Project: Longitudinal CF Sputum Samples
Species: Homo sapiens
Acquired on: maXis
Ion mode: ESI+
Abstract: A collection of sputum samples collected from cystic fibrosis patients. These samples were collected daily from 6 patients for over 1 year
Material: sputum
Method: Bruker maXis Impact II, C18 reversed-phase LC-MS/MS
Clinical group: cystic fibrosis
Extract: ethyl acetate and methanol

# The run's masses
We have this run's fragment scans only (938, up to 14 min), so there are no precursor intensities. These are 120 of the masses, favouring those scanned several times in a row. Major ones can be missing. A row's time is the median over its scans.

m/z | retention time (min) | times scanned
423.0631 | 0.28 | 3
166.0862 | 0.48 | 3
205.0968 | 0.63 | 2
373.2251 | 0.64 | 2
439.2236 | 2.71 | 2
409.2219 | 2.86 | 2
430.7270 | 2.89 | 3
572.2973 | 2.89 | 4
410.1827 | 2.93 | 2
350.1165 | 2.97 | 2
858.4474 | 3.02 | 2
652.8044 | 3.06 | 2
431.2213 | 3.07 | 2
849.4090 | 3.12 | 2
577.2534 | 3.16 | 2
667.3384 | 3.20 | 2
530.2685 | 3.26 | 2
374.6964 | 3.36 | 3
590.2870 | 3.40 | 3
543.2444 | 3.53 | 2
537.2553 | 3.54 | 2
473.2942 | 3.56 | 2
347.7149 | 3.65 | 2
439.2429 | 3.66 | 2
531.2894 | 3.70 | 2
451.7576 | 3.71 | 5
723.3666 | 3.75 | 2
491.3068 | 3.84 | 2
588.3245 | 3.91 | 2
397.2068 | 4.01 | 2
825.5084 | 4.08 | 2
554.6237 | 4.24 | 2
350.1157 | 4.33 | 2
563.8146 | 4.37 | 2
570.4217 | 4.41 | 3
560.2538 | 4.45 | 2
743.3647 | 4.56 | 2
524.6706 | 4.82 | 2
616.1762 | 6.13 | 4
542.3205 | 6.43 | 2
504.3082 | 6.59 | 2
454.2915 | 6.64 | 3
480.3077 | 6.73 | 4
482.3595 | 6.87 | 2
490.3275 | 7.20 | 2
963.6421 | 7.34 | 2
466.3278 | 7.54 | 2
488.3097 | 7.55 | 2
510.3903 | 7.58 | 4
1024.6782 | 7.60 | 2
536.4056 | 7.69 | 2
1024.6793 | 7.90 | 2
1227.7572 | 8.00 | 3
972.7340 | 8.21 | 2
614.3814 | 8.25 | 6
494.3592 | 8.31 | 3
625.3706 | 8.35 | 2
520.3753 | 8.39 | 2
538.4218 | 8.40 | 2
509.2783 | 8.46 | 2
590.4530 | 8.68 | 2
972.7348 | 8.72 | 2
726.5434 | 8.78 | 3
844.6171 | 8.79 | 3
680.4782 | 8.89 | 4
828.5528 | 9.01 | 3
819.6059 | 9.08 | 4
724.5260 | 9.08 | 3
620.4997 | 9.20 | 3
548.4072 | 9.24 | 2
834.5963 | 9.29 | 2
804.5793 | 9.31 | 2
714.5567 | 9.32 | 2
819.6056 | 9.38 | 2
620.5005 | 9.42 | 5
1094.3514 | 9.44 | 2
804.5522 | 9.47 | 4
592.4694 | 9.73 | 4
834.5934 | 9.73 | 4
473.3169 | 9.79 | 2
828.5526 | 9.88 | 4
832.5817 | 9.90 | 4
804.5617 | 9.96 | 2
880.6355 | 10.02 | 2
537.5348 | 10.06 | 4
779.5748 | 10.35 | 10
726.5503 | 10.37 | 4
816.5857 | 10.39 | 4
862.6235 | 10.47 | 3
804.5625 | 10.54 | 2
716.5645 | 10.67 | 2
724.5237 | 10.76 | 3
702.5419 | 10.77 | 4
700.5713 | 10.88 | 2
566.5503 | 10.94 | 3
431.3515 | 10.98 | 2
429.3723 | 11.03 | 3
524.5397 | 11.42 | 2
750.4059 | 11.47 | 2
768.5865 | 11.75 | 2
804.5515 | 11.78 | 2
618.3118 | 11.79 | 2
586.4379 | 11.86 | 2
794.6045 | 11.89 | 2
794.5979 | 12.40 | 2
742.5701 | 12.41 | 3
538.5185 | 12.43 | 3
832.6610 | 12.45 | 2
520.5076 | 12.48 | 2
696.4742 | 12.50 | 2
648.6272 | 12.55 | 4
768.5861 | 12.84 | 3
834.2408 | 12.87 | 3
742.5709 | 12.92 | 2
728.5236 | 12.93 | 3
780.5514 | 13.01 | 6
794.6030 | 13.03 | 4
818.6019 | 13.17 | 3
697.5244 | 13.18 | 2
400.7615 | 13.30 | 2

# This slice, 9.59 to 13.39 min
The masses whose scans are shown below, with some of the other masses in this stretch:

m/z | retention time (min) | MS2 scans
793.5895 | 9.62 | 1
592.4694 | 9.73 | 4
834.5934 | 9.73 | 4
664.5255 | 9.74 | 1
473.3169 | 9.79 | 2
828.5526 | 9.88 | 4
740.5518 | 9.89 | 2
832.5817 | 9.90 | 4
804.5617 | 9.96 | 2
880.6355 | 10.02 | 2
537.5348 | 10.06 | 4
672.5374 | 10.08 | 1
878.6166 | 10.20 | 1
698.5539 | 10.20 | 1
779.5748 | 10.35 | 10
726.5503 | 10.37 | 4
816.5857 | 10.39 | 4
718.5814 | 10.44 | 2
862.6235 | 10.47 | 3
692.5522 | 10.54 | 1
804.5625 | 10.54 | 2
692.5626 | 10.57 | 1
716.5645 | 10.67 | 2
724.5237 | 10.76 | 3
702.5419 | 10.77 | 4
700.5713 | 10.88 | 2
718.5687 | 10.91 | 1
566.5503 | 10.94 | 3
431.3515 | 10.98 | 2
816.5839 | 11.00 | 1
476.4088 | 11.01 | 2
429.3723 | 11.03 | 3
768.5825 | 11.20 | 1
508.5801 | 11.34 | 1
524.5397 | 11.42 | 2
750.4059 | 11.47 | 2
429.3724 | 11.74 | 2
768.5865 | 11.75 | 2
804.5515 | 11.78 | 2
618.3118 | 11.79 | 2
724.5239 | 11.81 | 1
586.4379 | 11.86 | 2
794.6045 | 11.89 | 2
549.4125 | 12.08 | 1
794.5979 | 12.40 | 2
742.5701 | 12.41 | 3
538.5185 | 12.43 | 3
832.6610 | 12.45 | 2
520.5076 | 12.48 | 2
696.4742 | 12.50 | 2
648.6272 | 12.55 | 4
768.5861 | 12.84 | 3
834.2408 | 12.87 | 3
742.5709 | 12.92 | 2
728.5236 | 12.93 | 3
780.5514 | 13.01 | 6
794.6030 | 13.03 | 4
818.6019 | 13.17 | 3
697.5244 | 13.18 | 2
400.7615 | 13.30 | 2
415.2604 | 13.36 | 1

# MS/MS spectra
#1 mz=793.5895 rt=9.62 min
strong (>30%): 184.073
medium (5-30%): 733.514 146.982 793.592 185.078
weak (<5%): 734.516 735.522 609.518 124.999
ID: A weak lead: PC O-38:6, C46H82NO7P, [M+H]+. The selected precursor is its M+1 isotope peak. Confidence 0.51.

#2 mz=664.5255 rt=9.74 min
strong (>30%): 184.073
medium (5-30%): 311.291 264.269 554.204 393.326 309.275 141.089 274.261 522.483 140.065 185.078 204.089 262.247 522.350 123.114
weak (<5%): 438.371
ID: Lipid: PC O-28:0 (C36H74NO7P, [M+H]+).
Peak assignments: m/z 264.269 C18H34N+ | m/z 311.291 C20H39O2+ | m/z 438.371 C23H53NO4P+ | m/z 522.350 C26H53NO7P+

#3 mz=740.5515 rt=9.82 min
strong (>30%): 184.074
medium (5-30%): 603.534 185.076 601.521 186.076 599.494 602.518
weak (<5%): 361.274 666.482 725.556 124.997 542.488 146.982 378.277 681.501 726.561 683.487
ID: Ion C42H79NO7P+, likely [M+H]+ of C42H78NO7P; structure open. Confidence 0.94. Class: Glycerophospholipids.
Peak assignments: m/z 361.274 C23H37O3+ | m/z 601.521 C39H69O4+ | m/z 603.534 C39H71O4+

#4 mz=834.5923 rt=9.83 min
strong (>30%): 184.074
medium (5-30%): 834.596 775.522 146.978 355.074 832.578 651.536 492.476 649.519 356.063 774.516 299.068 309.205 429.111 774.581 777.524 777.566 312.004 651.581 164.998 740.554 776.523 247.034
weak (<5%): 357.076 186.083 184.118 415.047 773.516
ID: Probably PC 40:6, C48H84NO8P, as [M+H]+. Confidence 0.75.
Peak assignments: m/z 247.034 C9H12O6P+ | m/z 309.205 C18H29O4+ | m/z 492.476 C32H62NO2+ | m/z 651.581 C41H80O3P+ | m/z 740.554 C42H79NO7P+ (loss of C6H6O) | m/z 774.581 C46H81NO6P+ (loss of C2H4O2) | m/z 775.522 C45H76O8P+ (loss of C3H9N) | m/z 834.596 C48H85NO8P+ precursor

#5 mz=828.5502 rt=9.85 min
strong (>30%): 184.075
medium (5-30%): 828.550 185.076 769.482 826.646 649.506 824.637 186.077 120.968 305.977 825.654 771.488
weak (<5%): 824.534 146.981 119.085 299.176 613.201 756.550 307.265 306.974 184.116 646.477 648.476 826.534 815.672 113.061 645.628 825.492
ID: Best ion formula, uncertain: C48H79NO8P+. Confidence 0.75.
Peak assignments: m/z 119.085 C9H11+ | m/z 120.968 C2H2O4P+ | m/z 769.482 C45H70O8P+ (loss of C3H9N) | m/z 771.488 C45H72O8P+ (loss of C3H7N) | m/z 828.550 C48H79NO8P+ precursor

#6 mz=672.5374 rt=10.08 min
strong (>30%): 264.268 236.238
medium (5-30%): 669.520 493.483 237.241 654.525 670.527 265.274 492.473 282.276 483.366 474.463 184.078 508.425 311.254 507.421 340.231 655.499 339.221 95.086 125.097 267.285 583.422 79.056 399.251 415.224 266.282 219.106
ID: Level 3: HexCer 32:1;O2 | C38H73NO8 | [M+H]+.
Peak assignments: m/z 79.056 C6H7+ | m/z 95.086 C7H11+ | m/z 125.097 C8H13O+ | m/z 236.238 C16H30N+ | m/z 264.268 C18H34N+ | m/z 266.282 C18H36N+ | m/z 282.276 C18H36NO+ | m/z 340.231 C15H34NO7+ | m/z 474.463 C32H60NO+ | m/z 483.366 C28H51O6+ | m/z 492.473 C32H62NO2+ | m/z 507.421 C28H59O7+ | m/z 654.525 C38H72NO7+ (loss of H2O)

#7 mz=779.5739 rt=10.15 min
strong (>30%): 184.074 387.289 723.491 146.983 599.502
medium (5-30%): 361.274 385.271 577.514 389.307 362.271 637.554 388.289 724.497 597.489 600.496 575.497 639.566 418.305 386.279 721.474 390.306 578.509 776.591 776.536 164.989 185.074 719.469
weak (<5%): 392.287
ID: Best ion formula, uncertain: C45H81NO7P+.

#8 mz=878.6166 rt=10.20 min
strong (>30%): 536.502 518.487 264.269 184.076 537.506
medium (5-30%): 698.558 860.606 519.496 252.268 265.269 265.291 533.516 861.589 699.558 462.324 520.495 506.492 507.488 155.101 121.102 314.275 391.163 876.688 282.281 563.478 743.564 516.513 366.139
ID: C46H88NO14+ fits the precursor's mass; [M+H]+ of C46H87NO14. Structure not assigned.
Peak assignments: m/z 121.102 C9H13+ | m/z 252.268 C17H34N+ | m/z 264.269 C18H34N+ | m/z 265.291 C19H37+ | m/z 366.139 C14H24NO10+ | m/z 462.324 C27H44NO5+ | m/z 506.492 C33H64NO2+ | m/z 516.513 C35H66NO+ | m/z 536.502 C34H66NO3+ | m/z 698.558 C40H76NO8+ | m/z 699.558 C44H75O6+ | m/z 743.564 C42H79O10+ | m/z 860.606 C46H86NO13+ (loss of H2O) | m/z 861.589 C46H85O14+ (loss of NH3)

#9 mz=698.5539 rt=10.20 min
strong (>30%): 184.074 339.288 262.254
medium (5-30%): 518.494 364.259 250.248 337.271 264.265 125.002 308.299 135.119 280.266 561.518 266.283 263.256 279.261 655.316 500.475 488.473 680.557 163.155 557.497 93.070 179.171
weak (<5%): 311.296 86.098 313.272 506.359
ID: Mass differences fit C6H12O6 to 518.494. Fragments with one fitting formula: 163.155 C6H19N4O+, 93.070 C7H9+.

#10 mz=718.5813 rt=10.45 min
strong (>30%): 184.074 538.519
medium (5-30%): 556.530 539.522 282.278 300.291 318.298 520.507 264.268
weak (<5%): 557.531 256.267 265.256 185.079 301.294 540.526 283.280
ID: Level 3: related to HexCer 36:0;O4, with -C2H4O (-44.0262 Da). (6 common, 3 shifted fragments) That gives C40H79NO9 ([M+H]+). The formula is firmer than the structure.
Peak assignments: m/z 282.278 C18H36NO+ | m/z 300.291 C18H38NO2+ | m/z 318.298 C18H40NO3+ | m/z 520.507 C34H66NO2+ | m/z 538.519 C34H68NO3+

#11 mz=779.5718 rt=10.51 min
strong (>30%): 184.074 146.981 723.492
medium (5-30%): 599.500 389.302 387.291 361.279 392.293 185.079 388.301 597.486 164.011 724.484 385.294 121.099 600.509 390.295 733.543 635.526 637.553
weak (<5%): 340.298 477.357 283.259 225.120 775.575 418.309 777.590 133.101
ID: Best ion formula, uncertain: C45H81NO7P+.

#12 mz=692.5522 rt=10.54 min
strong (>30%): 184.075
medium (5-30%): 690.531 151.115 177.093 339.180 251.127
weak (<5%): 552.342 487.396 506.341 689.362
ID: Probably LPC 30:0, C38H78NO7P, as [M+H]+. Confidence 0.73.
Peak assignments: m/z 251.127 C14H19O4+

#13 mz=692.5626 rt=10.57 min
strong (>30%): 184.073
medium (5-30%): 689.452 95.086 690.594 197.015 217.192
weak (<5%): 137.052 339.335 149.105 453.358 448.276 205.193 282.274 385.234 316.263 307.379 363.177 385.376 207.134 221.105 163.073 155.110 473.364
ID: Probably PC O-30:0, C38H78NO7P, as [M+H]+. A better scan would help confirm this. Confidence 0.73.
Peak assignments: m/z 95.086 C7H11+ | m/z 205.193 C15H25+ | m/z 316.263 C21H34NO+ | m/z 385.234 C17H38O7P+

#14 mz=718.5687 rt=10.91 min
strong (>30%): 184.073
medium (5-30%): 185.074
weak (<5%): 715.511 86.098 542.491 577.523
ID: Ion C40H81NO7P+, likely [M+H]+ of C40H80NO7P; structure open. Confidence 0.94. Class: Glycerophospholipids.

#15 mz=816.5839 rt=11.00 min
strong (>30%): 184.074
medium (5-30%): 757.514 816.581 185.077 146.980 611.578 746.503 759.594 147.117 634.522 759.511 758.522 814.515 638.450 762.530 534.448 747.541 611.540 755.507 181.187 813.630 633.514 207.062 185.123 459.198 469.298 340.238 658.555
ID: Composition C46H84NNaO7P+; not identified further. Confidence 0.95. Class: Glycerophospholipids. Another ion of the same compound would help confirm this.
Peak assignments: m/z 147.117 C11H15+ | m/z 207.062 C9H12NaO4+ | m/z 746.503 C41H74NNaO7P+ (loss of C5H10) | m/z 757.514 C43H75NaO7P+ (loss of C3H9N) | m/z 816.581 C46H84NNaO7P+ precursor

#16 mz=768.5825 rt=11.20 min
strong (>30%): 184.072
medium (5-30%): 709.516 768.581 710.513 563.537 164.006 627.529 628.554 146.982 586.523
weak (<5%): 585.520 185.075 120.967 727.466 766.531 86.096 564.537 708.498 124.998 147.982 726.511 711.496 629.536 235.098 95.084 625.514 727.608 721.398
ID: Best ion formula, uncertain: C44H83NO7P+. A better scan would help confirm this. Confidence 0.68.
Peak assignments: m/z 120.967 C2H2O4P+ | m/z 563.537 C37H71O3+ | m/z 709.516 C41H74O7P+ (loss of C3H9N) | m/z 710.513 C40H73NO7P+ (loss of C4H10)

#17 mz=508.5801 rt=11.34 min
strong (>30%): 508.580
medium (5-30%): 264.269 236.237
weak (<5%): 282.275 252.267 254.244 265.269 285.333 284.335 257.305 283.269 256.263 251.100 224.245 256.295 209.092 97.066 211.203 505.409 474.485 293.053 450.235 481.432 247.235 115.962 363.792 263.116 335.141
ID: Best ion formula, uncertain: C35H74N+.

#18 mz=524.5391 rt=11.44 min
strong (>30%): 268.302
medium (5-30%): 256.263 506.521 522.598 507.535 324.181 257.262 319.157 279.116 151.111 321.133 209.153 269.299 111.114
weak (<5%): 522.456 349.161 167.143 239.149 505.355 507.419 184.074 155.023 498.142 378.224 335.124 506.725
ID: Ion C34H70NO2+, likely [M+H]+ of C34H69NO2; structure open. Confidence 0.94.
Possible structures for C34H69NO2 [M+H]+ (probability): 11% N-[(2S,3R)-3-hydroxyoctadecan-2-yl]hexadecanamide, CCCCCCCCCCCCCCCC(=O)NC(C)C(O)CCCCCCCCCCCCCCC | 89% other
Peak assignments: m/z 151.111 C10H15O+ | m/z 167.143 C11H19O+ | m/z 256.263 C16H34NO+ | m/z 268.302 C18H38N+

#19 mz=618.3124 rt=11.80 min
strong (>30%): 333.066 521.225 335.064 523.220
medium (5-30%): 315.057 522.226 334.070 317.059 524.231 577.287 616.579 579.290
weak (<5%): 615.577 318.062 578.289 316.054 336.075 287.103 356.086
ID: Formula candidates: C29H48NO13+, score 0.14.

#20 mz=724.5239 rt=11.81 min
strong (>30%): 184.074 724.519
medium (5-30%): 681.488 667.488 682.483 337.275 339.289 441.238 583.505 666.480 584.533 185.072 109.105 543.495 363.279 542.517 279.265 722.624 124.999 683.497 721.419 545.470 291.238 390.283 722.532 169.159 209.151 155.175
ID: Composition C39H76NNaO7P+; not identified further. Confidence 0.94. Class: Glycerophospholipids. Another ion of the same compound would help confirm this.
Peak assignments: m/z 169.159 C11H21O+ | m/z 209.151 C11H22NaO2+ | m/z 279.265 C17H36NaO+ | m/z 337.275 C21H37O3+ | m/z 441.238 C21H39NaO6P+ | m/z 542.517 C33H68NO4+ | m/z 583.505 C37H68NaO3+ | m/z 681.488 C37H71NaO7P+ (loss of C2H5N) | m/z 682.483 C36H70NNaO7P+ (loss of C3H6) | m/z 724.519 C39H76NNaO7P+ precursor

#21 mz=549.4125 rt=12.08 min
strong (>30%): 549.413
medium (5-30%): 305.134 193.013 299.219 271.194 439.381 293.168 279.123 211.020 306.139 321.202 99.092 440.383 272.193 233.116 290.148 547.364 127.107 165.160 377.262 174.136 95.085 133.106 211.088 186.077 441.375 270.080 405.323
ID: Best ion formula, uncertain: C31H58NaO6+. A better scan would help confirm this.

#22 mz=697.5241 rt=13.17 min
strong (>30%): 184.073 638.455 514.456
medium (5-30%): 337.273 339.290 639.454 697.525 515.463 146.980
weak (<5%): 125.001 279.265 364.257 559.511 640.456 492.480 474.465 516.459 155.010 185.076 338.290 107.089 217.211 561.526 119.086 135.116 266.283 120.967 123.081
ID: Composition C37H75N2NaO6P+; not identified further. Confidence 0.92.
Peak assignments: m/z 638.455 C34H66NNaO6P+ (loss of C3H9N) | m/z 697.525 C37H75N2NaO6P+ precursor

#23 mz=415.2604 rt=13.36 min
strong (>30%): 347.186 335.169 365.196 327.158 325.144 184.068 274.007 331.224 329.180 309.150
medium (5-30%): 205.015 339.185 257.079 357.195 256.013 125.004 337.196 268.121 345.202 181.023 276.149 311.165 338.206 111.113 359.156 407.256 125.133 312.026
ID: Fragments with one fitting formula: 125.133 C9H17+.

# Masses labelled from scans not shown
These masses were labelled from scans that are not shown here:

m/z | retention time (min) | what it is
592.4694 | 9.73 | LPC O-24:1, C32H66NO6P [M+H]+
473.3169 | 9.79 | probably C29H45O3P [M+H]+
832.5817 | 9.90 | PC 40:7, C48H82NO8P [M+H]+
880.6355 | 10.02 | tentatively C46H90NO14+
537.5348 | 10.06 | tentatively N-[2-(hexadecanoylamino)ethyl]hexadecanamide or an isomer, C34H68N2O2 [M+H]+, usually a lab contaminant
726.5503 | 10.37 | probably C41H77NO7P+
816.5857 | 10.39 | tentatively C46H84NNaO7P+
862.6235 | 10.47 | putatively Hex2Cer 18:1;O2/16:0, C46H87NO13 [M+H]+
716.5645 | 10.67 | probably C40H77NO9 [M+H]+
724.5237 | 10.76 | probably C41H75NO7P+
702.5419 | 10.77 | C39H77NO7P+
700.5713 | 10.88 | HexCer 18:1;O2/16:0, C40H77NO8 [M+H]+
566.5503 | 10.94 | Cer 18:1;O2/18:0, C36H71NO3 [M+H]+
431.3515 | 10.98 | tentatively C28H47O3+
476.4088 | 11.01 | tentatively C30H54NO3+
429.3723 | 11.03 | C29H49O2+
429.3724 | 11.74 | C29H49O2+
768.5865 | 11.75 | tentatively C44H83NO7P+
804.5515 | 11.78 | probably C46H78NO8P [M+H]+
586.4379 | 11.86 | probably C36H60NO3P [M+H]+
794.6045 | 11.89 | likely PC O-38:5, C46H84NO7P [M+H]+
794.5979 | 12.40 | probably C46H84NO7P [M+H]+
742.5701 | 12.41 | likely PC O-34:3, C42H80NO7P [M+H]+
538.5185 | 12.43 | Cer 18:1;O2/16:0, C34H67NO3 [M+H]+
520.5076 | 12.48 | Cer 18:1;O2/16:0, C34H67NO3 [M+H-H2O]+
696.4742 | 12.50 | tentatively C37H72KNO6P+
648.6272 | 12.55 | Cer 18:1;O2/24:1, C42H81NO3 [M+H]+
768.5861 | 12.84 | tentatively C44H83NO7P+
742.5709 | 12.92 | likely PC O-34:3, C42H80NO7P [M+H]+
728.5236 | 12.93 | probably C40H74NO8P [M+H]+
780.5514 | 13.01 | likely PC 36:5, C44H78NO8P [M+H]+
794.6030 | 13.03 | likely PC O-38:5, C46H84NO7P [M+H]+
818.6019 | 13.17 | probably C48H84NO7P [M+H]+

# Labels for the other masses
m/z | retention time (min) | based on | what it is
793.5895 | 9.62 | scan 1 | perhaps an isotope peak of C46H83NO7P+
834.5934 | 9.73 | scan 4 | likely PC 40:6, C48H84NO8P [M+H]+
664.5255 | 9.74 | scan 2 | PC O-28:0, C36H74NO7P [M+H]+
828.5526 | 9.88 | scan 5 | tentatively C48H79NO8P+
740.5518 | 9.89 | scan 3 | probably C42H78NO7P [M+H]+
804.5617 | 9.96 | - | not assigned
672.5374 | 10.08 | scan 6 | HexCer 32:1;O2, C38H73NO8 [M+H]+
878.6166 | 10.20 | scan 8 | probably C46H87NO14 [M+H]+
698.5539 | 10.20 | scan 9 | not assigned
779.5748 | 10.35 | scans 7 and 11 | perhaps an isotope peak of C45H81NO7P+
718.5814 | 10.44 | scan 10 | probably C40H79NO9 [M+H]+
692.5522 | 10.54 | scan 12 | likely LPC 30:0, C38H78NO7P [M+H]+
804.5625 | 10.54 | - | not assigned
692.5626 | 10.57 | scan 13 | likely PC O-30:0, C38H78NO7P [M+H]+
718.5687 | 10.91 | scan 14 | probably C40H80NO7P [M+H]+
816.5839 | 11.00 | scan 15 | probably C46H84NNaO7P+
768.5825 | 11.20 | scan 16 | tentatively C44H83NO7P+
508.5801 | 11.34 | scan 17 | tentatively C35H74N+
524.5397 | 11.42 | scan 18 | probably C34H69NO2 [M+H]+
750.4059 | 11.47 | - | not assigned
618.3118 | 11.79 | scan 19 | not assigned
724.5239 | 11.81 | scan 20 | probably C39H76NNaO7P+
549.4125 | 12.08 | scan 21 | tentatively C31H58NaO6+
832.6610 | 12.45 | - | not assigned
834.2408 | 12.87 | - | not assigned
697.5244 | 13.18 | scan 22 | C37H75N2NaO6P+
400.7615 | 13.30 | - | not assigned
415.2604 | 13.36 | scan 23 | not assigned